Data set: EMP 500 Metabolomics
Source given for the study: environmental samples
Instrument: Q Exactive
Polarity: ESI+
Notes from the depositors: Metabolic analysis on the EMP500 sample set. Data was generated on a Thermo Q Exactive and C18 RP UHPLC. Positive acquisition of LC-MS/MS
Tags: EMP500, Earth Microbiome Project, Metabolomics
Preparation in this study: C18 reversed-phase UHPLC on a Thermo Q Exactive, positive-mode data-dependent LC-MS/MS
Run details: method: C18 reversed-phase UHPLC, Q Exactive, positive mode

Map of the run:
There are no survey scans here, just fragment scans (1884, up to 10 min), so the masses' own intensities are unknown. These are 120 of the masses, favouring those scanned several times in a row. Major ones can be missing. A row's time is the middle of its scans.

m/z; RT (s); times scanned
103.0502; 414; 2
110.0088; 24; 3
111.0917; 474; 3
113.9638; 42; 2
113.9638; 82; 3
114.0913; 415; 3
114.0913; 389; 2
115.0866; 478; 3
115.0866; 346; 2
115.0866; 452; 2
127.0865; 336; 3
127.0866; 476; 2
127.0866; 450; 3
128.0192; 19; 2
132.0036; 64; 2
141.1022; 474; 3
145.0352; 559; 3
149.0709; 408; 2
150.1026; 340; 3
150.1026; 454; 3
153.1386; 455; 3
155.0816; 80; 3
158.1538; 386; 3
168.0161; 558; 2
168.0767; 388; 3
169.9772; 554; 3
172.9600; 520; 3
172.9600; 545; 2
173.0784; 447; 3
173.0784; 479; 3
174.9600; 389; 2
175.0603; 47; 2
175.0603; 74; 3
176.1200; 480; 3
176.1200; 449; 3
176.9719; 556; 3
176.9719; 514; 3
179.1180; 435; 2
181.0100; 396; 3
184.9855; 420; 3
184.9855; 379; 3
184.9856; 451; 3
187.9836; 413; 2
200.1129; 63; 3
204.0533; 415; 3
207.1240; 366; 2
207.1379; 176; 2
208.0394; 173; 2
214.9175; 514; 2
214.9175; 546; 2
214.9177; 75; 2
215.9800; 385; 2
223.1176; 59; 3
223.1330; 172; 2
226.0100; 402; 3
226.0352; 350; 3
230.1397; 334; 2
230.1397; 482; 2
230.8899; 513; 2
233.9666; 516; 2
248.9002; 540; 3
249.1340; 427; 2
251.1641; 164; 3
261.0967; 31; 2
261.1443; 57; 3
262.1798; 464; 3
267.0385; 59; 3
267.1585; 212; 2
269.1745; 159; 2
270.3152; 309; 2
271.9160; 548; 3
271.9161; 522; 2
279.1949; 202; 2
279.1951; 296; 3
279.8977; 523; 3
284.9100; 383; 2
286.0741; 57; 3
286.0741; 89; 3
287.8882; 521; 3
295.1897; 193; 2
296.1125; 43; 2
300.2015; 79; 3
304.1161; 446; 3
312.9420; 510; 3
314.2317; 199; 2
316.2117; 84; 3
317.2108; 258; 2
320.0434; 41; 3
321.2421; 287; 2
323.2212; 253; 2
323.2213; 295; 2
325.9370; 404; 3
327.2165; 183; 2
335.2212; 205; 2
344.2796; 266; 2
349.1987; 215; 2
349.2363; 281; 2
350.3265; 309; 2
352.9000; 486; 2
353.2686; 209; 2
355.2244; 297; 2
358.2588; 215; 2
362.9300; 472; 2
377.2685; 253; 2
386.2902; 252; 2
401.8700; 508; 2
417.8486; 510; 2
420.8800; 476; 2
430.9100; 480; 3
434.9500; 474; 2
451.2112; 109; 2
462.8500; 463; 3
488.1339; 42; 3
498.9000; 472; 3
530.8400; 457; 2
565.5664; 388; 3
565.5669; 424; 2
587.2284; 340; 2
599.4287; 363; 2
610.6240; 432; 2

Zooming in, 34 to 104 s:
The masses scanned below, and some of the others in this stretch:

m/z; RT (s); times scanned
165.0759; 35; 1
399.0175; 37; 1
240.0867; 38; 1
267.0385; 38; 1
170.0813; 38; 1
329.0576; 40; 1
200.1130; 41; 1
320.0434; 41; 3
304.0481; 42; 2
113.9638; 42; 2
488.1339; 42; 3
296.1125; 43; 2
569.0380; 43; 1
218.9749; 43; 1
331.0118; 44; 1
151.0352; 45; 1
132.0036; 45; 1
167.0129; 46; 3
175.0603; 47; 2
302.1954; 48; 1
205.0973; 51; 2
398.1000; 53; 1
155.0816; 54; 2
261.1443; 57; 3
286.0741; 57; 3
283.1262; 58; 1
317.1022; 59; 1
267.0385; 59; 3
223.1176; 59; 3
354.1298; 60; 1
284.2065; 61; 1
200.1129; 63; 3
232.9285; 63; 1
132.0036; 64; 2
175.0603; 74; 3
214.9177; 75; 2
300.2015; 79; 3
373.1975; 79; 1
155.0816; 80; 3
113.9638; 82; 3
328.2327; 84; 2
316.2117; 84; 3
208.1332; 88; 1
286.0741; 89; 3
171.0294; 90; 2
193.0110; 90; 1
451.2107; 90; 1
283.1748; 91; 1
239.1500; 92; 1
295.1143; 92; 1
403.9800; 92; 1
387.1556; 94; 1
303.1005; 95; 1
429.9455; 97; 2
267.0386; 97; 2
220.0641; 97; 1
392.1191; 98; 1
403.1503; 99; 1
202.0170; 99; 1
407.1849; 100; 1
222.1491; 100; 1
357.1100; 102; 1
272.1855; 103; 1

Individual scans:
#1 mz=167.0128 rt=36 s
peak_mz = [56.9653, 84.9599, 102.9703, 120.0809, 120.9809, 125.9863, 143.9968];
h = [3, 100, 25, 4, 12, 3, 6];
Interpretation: Reads as inorganic or metal-containing ion. Estimated probability 0.80.

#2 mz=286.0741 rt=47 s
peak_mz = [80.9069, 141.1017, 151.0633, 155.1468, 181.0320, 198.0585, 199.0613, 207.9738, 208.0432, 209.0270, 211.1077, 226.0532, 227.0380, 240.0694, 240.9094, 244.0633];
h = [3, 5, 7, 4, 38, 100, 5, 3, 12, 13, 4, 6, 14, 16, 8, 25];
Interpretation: C12H16NO5S+; most likely C12H15NO5S as [M+H]+. No structure assigned. Estimated probability 1.00.
Fragment ions: 244.0633: C10H14NO4S+ loss of C2H2O; 240.0694: C11H14NO3S+ loss of CH2O2; 227.0380: C10H11O4S+ loss of C2H5NO; 226.0532: C10H12NO3S+ loss of C2H4O2; 209.0270: C10H9O3S+ loss of C2H7NO2; 208.0432: C10H10NO2S+ loss of C2H6O3; 198.0585: C9H12NO2S+ loss of C3H4O3; 181.0320: C9H9O2S+ loss of C3H7NO3

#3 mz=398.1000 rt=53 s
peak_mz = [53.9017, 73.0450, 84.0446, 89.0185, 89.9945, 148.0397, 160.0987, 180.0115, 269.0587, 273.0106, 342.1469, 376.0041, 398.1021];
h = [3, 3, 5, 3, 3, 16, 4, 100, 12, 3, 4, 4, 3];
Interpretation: Precursor loses C5H7NO3 to 269.0587. Fragments with one fitting formula: 84.0446 C4H6NO+.

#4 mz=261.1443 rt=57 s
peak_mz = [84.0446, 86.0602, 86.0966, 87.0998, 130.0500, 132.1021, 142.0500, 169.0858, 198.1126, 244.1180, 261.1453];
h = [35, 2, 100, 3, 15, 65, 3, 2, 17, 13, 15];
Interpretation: [M+H]+, C11H20N2O5, OC(=O)C(CC(C)C)N=C(O)CCC(N)C(=O)O, gamma-Glutamylleucine [level 2] No standard was run, so an isomer is possible.
Fragment ions: 261.1453: precursor; 244.1180: C11H18NO5+ loss of NH3; 198.1126: C10H16NO3+ loss of CH5NO2; 169.0858: C9H13O3+ loss of C2H8N2O2; 142.0500: C6H8NO3+ loss of C5H13NO2; 132.1021: C6H14NO2+ loss of C5H7NO3; 130.0500: C5H8NO3+ loss of C6H13NO2; 86.0966: C5H12N+ loss of C6H9NO5; 86.0602: C4H8NO+ loss of C7H13NO4; 84.0446: C4H6NO+ loss of C7H15NO4

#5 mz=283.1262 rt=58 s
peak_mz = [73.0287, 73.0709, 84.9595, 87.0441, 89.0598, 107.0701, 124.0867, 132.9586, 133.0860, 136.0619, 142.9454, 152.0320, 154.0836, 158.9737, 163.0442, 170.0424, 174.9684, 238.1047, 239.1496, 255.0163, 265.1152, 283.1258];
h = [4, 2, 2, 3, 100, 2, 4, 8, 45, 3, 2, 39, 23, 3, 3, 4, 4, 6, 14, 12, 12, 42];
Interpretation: Elutes with scan 4, and the two masses fit one molecule, C11H20N2O5, as [M+H]+ there and [M+Na]+ here. Tentatively gamma-Glutamylleucine, CC(C)CC(NC(=O)CCC(N)C(=O)O)C(=O)O or a related isomer (C11H20N2O5, [M+Na]+). Estimated probability 0.59.
Structure candidates for C11H20N2O5 [M+Na]+, most likely first: gamma-Glutamylleucine, CC(C)CC(NC(=O)CCC(N)C(=O)O)C(=O)O (19%); 2-[[(4S)-4-amino-4-carboxybutanoyl]amino]hexanoic acid, CCCCC(NC(=O)CCC(N)C(=O)O)C(=O)O (5%); gamma-Glu-Ile, CCC(C)C(NC(=O)CCC(N)C(=O)O)C(=O)O (3%); not listed (73%)
Fragment ions: 283.1258: precursor; 265.1152: C11H18N2NaO4+ loss of H2O; 238.1047: C10H17NNaO4+ loss of CH3NO; 154.0836: C6H13NNaO2+ loss of C5H7NO3; 152.0320: C5H7NNaO3+ loss of C6H13NO2; 133.0860: C6H13O3+ loss of C5H7N2NaO2; 89.0598: C4H9O2+ loss of C7H11N2NaO3

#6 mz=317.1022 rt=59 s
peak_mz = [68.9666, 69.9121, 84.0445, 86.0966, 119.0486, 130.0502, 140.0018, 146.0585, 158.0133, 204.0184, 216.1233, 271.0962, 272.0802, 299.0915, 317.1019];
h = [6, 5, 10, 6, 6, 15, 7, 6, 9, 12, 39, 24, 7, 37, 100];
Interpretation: Precursor loses H2O to 299.0915, CH3NO to 272.0802, CH2O2 to 271.0962. Fragments with one fitting formula: 130.0502 C5H8NO3+, 86.0966 C5H12N+, 84.0445 C4H6NO+. Commonly read as 86.0966 (leucine or isoleucine immonium), 84.0445 (glutamate or glutamine fragment), though other structures fit.

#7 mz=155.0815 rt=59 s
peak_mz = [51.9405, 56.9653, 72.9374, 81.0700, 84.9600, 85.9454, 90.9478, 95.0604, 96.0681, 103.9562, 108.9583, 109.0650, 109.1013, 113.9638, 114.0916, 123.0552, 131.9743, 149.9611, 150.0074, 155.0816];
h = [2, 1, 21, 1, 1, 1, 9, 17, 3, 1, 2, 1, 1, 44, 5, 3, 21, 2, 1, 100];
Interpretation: Reads as inorganic or metal-containing ion. Estimated probability 0.80.

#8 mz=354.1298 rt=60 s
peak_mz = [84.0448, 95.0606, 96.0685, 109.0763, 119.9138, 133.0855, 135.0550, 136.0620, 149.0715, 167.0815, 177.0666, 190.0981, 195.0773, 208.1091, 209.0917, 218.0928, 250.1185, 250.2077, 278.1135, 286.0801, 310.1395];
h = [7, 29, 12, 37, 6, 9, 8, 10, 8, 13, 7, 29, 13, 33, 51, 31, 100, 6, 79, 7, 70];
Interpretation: Precursor loses CO2 to 310.1395. Candidate ion formulas, none certain: C15H20N3O7+, score 0.50. If right, neutral C15H19N3O7, [M+H]+. Under C15H20N3O7+: peaks explained: 310.1395 C14H20N3O5+, 278.1135 C13H16N3O4+, 250.1185 C12H16N3O3+, 218.0928 C11H12N3O2+, 209.0917 C10H13N2O3+, 208.1091 C10H14N3O2+, 195.0773 C9H11N2O3+, 190.0981 C10H12N3O+, 177.0666 C9H9N2O2+, 167.0815 C8H11N2O2+, 149.0715 C8H9N2O+, 135.0550 C7H7N2O+, 133.0855 C6H13O3+, 109.0763 C6H9N2+, 95.0606 C5H7N2+, 84.0448 C4H6NO+.

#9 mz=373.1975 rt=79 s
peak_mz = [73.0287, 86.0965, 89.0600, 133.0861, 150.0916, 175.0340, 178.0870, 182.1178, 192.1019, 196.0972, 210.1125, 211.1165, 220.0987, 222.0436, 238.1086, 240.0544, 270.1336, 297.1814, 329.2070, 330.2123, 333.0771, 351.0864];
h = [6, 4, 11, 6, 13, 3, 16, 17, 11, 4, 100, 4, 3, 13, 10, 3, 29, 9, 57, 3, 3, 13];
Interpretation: Precursor loses CO2 to 329.2070. Fragments with one fitting formula: 150.0916 C9H12NO+, 133.0861 C6H13O3+, 89.0600 C4H9O2+, 73.0287 C3H5O2+. Candidate ion formulas, none certain: C17H29N2O7+, score 0.11.

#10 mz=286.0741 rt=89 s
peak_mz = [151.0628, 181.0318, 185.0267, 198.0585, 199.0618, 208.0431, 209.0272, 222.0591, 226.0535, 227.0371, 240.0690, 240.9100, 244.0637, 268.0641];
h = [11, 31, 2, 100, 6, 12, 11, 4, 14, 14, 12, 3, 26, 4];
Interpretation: C12H16NO5S+; most likely C12H15NO5S as [M+H]+. No structure assigned. Estimated probability 1.00.
Fragment ions: 244.0637: C10H14NO4S+ loss of C2H2O; 240.0690: C11H14NO3S+ loss of CH2O2; 227.0371: C10H11O4S+ loss of C2H5NO; 226.0535: C10H12NO3S+ loss of C2H4O2; 209.0272: C10H9O3S+ loss of C2H7NO2; 208.0431: C10H10NO2S+ loss of C2H6O3; 198.0585: C9H12NO2S+ loss of C3H4O3; 181.0318: C9H9O2S+ loss of C3H7NO3; 151.0628: C8H9NO2+•

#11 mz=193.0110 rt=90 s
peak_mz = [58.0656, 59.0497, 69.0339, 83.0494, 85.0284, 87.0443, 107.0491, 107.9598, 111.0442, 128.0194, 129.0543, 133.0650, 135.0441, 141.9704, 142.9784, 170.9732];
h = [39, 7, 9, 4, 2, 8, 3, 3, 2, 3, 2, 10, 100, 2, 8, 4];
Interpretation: Fragments with one fitting formula: 69.0339 C4H5O+.

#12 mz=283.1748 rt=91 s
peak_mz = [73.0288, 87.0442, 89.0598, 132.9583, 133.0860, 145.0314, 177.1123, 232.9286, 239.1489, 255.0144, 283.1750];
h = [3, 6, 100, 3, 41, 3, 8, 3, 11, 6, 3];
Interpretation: Putatively Hexaethylene glycol (C12H26O7, [M+H]+): OCCOCCOCCOCCOCCOCCO Regioisomers cannot be ruled out by MS2.
Fragment ions: 283.1750: precursor; 239.1489: C10H23O6+ loss of C2H4O; 177.1123: C8H17O4+ (*CCOCCOCCOCCO); 133.0860: C6H13O3+ (*CCOCCOCCO); 89.0598: C4H9O2+ (*CCOCCO); 87.0442: C4H7O2+

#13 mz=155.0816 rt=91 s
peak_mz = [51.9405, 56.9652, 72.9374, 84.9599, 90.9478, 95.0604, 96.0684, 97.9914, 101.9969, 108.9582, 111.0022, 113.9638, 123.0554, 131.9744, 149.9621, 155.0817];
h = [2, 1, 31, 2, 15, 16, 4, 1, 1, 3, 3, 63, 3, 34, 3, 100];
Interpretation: Reads as inorganic or metal-containing ion. Estimated probability 0.80.

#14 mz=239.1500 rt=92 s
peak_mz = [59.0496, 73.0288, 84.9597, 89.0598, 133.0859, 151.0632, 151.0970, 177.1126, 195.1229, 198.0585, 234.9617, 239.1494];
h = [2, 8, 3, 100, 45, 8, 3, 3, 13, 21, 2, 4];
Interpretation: Ion formula C10H23O6+; adduct and structure open. Possibly formed in the source. Estimated probability 1.00.
Fragment ions: 239.1494: precursor; 195.1229: C8H19O5+ loss of C2H4O; 133.0859: C6H13O3+ loss of C4H10O3; 89.0598: C4H9O2+ loss of C6H14O4; 73.0288: C3H5O2+

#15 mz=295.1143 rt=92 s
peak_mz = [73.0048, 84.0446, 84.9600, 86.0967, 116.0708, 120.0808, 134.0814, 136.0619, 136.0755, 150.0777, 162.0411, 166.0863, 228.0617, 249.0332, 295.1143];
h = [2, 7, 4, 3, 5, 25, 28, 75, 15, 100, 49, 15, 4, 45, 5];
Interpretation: C11H15N6O4+; most likely C11H14N6O4 as [M+H]+. No structure assigned. Estimated probability 0.81.
Structure candidates for C11H14N6O4 [M+H]+, most likely first: NC(=O)Nc1ncnc2c1ncn2C1CC(O)C(CO)O1 (23%); not listed (77%)
Fragment ions: 295.1143: precursor; 162.0411: C6H4N5O+ loss of C5H11NO3; 150.0777: C6H8N5+ loss of C5H7NO4; 136.0755: C8H10NO+ loss of C3H5N5O3; 136.0619: C5H6N5+ loss of C6H9NO4; 134.0814: C5H12NO3+ loss of C6H3N5O; 120.0808: C8H10N+ loss of C3H5N5O4; 116.0708: C5H10NO2+ loss of C6H5N5O2; 84.0446: C4H6NO+

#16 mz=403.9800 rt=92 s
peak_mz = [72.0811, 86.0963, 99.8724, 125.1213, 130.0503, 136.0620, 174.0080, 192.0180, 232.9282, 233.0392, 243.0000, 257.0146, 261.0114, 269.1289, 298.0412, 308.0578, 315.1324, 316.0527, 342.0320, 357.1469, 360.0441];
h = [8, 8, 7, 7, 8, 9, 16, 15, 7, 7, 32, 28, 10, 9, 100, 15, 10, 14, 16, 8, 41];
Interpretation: Fragments with one fitting formula: 130.0503 C5H8NO3+, 86.0963 C5H12N+, 72.0811 C4H10N+.

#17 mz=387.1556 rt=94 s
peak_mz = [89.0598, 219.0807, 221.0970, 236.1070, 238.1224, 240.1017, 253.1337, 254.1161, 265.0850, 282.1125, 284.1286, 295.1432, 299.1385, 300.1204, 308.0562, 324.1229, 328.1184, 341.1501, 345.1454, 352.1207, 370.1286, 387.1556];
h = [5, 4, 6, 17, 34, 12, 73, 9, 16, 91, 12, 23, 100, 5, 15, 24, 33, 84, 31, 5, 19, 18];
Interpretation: C20H23N2O6+; most likely C20H22N2O6 as [M+H]+. No structure assigned. Estimated probability 0.90.
Fragment ions: 387.1556: precursor; 370.1286: C20H20NO6+ loss of NH3; 345.1454: C18H21N2O5+ loss of C2H2O; 341.1501: C19H21N2O4+ loss of CH2O2; 328.1184: C18H18NO5+ loss of C2H5NO; 324.1229: C19H18NO4+ loss of CH5NO2; 299.1385: C17H19N2O3+ loss of C3H4O3; 295.1432: C18H19N2O2+ loss of C2H4O4; 284.1286: C17H18NO3+ loss of C3H5NO3; 282.1125: C17H16NO3+ loss of C3H7NO3; 265.0850: C17H13O3+ loss of C3H10N2O3; 254.1161: C16H16NO2+ loss of C4H7NO4; 253.1337: C16H17N2O+ loss of C4H6O5; 240.1017: C15H14NO2+ loss of C5H9NO4; 238.1224: C16H16NO+ loss of C4H7NO5; 236.1070: C16H14NO+ loss of C4H9NO5; 221.0970: C16H13O+ loss of C4H10N2O5; 219.0807: C16H11O+ loss of C4H12N2O5; 89.0598: C4H9O2+

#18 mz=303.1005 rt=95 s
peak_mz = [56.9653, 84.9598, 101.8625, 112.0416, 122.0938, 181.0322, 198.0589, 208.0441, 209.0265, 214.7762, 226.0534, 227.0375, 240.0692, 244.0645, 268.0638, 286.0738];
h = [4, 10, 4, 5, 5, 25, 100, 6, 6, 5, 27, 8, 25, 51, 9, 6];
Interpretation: C12H19N2O5S+; most likely C12H15NO5S as [M+NH4]+. No structure assigned. Estimated probability 0.98. Class: Carboxylic acids and derivatives.
Fragment ions: 286.0738: C12H16NO5S+ loss of NH3; 268.0638: C12H14NO4S+ loss of H2O + NH3; 244.0645: C10H14NO4S+ loss of C2H5NO; 240.0692: C11H14NO3S+ loss of CH5NO2; 227.0375: C10H11O4S+ loss of C2H8N2O; 226.0534: C10H12NO3S+ loss of C2H7NO2; 209.0265: C10H9O3S+; 208.0441: C10H10NO2S+; 198.0589: C9H12NO2S+ loss of C3H7NO3; 181.0322: C9H9O2S+ loss of C3H10N2O3

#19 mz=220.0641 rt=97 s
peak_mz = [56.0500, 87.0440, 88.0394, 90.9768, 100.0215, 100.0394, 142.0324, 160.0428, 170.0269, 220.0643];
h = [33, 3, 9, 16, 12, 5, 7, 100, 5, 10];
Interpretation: Precursor loses C2H4O2 to 160.0428. Candidate ion formulas, none certain: C8H14NO4S+, score 0.89. If right, neutral C8H13NO4S, [M+H]+. Under C8H14NO4S+: peaks explained: 170.0269 C7H8NO2S+, 160.0428 C6H10NO2S+, 142.0324 C6H8NOS+, 100.0394 C4H6NO2+, 100.0215 C4H6NS+, 88.0394 C3H6NO2+, 56.0500 C3H6N+.

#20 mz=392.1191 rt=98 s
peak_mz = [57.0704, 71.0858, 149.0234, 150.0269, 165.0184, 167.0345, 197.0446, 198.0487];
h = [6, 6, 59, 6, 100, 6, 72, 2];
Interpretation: Fragments with one fitting formula: 71.0858 C5H11+, 57.0704 C4H9+. Candidate ion formulas, none certain: C12H24N3NaO8P+, score 0.09.

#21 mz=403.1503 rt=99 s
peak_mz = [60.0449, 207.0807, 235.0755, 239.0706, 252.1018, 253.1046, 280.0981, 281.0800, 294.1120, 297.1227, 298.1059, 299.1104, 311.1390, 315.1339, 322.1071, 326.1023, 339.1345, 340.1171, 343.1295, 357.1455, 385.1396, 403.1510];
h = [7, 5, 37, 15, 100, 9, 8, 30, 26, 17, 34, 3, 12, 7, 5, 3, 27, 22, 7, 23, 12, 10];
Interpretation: Ion formula probably C20H23N2O7+. Estimated probability 0.69.
Structure candidates for C20H22N2O7 [M+H]+, most likely first: CC(=O)NC(Cc1ccc(O)c(-c2cc(CC(N)C(=O)O)ccc2O)c1)C(=O)O (in silico) (12%); not listed (88%)
Fragment ions: 403.1510: precursor; 385.1396: C20H21N2O6+ loss of H2O; 357.1455: C19H21N2O5+ loss of CH2O2; 343.1295: C18H19N2O5+ loss of C2H4O2; 340.1171: C19H18NO5+ loss of CH5NO2; 339.1345: C19H19N2O4+ loss of CH2O2 + H2O; 322.1071: C19H16NO4+; 315.1339: C17H19N2O4+ loss of C3H4O3; 311.1390: C18H19N2O3+ loss of C2H4O4; 298.1059: C17H16NO4+ loss of C3H7NO3; 297.1227: C17H17N2O3+ loss of C3H6O4; 294.1120: C18H16NO3+ loss of C2H7NO4; 281.0800: C17H13O4+ loss of C3H10N2O3; 280.0981: C17H14NO3+ loss of C3H9NO4; 252.1018: C16H14NO2+ loss of C4H9NO5; 239.0706: C15H11O3+ loss of C5H12N2O4; 235.0755: C16H11O2+ loss of C4H12N2O5; 207.0807: C15H11O+ loss of C5H12N2O6; 60.0449: C2H6NO+

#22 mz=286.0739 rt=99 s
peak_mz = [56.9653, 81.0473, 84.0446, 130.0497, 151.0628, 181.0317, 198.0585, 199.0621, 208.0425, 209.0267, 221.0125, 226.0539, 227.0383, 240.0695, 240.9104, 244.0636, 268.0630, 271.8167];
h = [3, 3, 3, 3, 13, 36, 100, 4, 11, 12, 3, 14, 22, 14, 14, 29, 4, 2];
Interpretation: C12H16NO5S+; most likely C12H15NO5S as [M+H]+. No structure assigned. Estimated probability 0.99.
Fragment ions: 244.0636: C10H14NO4S+ loss of C2H2O; 240.0695: C11H14NO3S+ loss of CH2O2; 227.0383: C10H11O4S+ loss of C2H5NO; 226.0539: C10H12NO3S+ loss of C2H4O2; 209.0267: C10H9O3S+ loss of C2H7NO2; 208.0425: C10H10NO2S+ loss of C2H6O3; 198.0585: C9H12NO2S+ loss of C3H4O3; 181.0317: C9H9O2S+ loss of C3H7NO3; 151.0628: C8H9NO2+•

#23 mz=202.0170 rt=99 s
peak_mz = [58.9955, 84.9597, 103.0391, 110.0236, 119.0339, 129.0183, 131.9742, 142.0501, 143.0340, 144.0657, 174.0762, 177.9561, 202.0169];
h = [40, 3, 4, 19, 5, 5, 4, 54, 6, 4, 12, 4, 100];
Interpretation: C7H8NO4S+ fits the precursor's mass; [M+H]+ of C7H7NO4S. Structure not assigned.
Fragment ions: 202.0169: precursor; 143.0340: C6H7O4+ loss of CHNS; 142.0501: C6H8NO3+ loss of COS; 131.9742: C3H2NO3S+ loss of C4H6O; 129.0183: C5H5O4+ loss of C2H3NS; 110.0236: C5H4NO2+ loss of C2H4O2S; 103.0391: C4H7O3+ loss of C3HNOS; 58.9955: C2H3S+ loss of C5H5NO4

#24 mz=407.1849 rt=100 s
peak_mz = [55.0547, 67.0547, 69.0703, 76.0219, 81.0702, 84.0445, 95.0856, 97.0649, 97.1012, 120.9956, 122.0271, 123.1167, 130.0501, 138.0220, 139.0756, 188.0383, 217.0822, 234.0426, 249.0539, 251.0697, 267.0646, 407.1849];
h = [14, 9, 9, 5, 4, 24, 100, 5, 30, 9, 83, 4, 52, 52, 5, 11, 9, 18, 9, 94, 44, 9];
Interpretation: Fragments with one fitting formula: 130.0501 C5H8NO3+, 97.1012 C7H13+, 95.0856 C7H11+, 84.0445 C4H6NO+, 69.0703 C5H9+, 67.0547 C5H7+, 55.0547 C4H7+. Commonly read as 84.0445 (glutamate or glutamine fragment), though other structures fit. Candidate ion formulas, none certain: C17H31N2O7S+, score 0.25.

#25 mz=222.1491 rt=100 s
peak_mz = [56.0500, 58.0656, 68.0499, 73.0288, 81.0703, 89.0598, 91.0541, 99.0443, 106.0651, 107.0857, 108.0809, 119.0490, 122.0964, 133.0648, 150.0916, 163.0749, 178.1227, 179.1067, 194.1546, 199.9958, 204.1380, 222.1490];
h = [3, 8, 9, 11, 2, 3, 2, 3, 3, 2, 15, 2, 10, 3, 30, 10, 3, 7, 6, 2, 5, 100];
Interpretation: Ion formula probably C13H20NO2+. Estimated probability 0.59.
Fragment ions: 222.1490: precursor; 204.1380: C13H18NO+ loss of H2O; 194.1546: C12H20NO+ loss of CO; 179.1067: C11H15O2+ loss of C2H5N; 178.1227: C11H16NO+ loss of C2H4O; 163.0749: C10H11O2+ loss of C3H9N; 150.0916: C9H12NO+ loss of C4H8O; 133.0648: C9H9O+ loss of C4H11NO; 122.0964: C8H12N+ loss of C5H8O2; 119.0490: C8H7O+ loss of C5H13NO; 108.0809: C7H10N+ loss of C6H10O2; 107.0857: C8H11+ loss of C5H9NO2; 106.0651: C7H8N+ loss of C6H12O2; 99.0443: C5H7O2+ loss of C8H13N; 91.0541: C7H7+ loss of C6H13NO2; 81.0703: C6H9+ loss of C7H11NO2; 73.0288: C3H5O2+ loss of C10H15N; 68.0499: C4H6N+ loss of C9H14O2; 58.0656: C3H8N+ loss of C10H12O2; 56.0500: C3H6N+ loss of C10H14O2

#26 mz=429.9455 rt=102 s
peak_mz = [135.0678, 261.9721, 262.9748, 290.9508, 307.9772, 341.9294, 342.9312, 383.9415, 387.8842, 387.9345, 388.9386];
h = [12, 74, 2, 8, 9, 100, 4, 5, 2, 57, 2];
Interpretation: Reads as inorganic or metal-containing ion. Estimated probability 0.80.

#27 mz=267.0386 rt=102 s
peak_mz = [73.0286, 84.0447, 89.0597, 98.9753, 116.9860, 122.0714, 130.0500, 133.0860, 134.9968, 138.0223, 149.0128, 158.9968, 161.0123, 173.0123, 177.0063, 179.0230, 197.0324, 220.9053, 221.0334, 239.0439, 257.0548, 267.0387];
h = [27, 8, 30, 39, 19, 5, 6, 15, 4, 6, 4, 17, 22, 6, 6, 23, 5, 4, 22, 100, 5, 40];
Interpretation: Reads as metal adduct ion. Estimated probability 0.75.

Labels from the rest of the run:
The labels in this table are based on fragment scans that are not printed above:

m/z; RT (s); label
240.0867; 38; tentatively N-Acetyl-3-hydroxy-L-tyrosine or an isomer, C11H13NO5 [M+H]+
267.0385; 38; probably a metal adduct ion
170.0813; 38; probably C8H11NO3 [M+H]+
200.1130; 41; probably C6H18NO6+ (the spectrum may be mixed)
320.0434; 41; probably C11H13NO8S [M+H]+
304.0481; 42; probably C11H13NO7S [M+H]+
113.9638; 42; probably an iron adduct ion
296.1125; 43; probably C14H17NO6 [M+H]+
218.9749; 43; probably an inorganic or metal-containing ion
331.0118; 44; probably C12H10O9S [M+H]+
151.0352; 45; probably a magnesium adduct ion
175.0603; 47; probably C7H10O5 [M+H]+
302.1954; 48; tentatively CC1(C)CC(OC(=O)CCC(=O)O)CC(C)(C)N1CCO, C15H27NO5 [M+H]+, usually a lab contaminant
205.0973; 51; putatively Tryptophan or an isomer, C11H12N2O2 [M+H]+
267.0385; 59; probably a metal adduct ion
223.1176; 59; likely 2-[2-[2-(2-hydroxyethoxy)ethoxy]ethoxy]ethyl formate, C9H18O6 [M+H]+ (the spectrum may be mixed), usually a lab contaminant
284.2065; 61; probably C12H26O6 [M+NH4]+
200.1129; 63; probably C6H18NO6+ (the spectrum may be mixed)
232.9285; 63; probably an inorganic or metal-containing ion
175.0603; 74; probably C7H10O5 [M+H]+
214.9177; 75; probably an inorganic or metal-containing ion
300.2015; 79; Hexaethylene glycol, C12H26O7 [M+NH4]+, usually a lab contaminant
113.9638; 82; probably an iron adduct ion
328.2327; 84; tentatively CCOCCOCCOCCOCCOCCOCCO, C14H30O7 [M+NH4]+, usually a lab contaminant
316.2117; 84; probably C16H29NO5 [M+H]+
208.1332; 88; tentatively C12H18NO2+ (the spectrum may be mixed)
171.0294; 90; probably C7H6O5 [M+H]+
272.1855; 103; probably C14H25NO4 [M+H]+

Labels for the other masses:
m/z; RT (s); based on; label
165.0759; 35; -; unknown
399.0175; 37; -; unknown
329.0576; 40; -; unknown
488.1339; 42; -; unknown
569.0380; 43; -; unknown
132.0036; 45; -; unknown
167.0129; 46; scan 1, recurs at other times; probably an inorganic or metal-containing ion (perhaps background, or a peak's tail)
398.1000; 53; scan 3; unknown
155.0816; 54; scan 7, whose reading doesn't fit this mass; unknown
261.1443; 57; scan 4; putatively gamma-Glutamylleucine or an isomer, C11H20N2O5 [M+H]+
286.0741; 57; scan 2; probably C12H15NO5S [M+H]+
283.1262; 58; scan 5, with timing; probably [M+Na]+ of the molecule that gives 261.1443 (putatively gamma-Glutamylleucine or an isomer)
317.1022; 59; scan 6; unknown
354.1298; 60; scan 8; unknown
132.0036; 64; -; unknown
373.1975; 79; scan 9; unknown
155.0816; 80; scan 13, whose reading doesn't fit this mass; unknown
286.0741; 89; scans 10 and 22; probably C12H15NO5S [M+H]+
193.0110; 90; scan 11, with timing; probably [M+Na]+ of the molecule that gives 171.0294 (C7H6O5)
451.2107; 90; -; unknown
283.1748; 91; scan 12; putatively Hexaethylene glycol, C12H26O7 [M+H]+, usually a lab contaminant
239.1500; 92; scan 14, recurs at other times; C10H23O6+ (perhaps background, or a peak's tail)
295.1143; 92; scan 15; probably C11H14N6O4 [M+H]+
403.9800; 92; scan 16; unknown
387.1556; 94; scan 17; probably C20H22N2O6 [M+H]+
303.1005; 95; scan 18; probably C12H15NO5S [M+NH4]+
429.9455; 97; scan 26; probably an inorganic or metal-containing ion
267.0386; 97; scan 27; probably a metal adduct ion
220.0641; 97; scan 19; unknown
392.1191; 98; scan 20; unknown
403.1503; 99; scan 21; tentatively C20H23N2O7+
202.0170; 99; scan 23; probably C7H7NO4S [M+H]+
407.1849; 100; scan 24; unknown
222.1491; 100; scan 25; tentatively C13H20NO2+
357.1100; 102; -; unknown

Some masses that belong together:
- At 57 s, 2 masses probably come from one molecule, putatively gamma-Glutamylleucine or an isomer (C11H20N2O5): 261.1443 [M+H]+ and 283.1262 [M+Na]+.
- At 90 s, 2 masses probably come from one molecule, C7H6O5: 171.0294 [M+H]+ and 193.0110 [M+Na]+.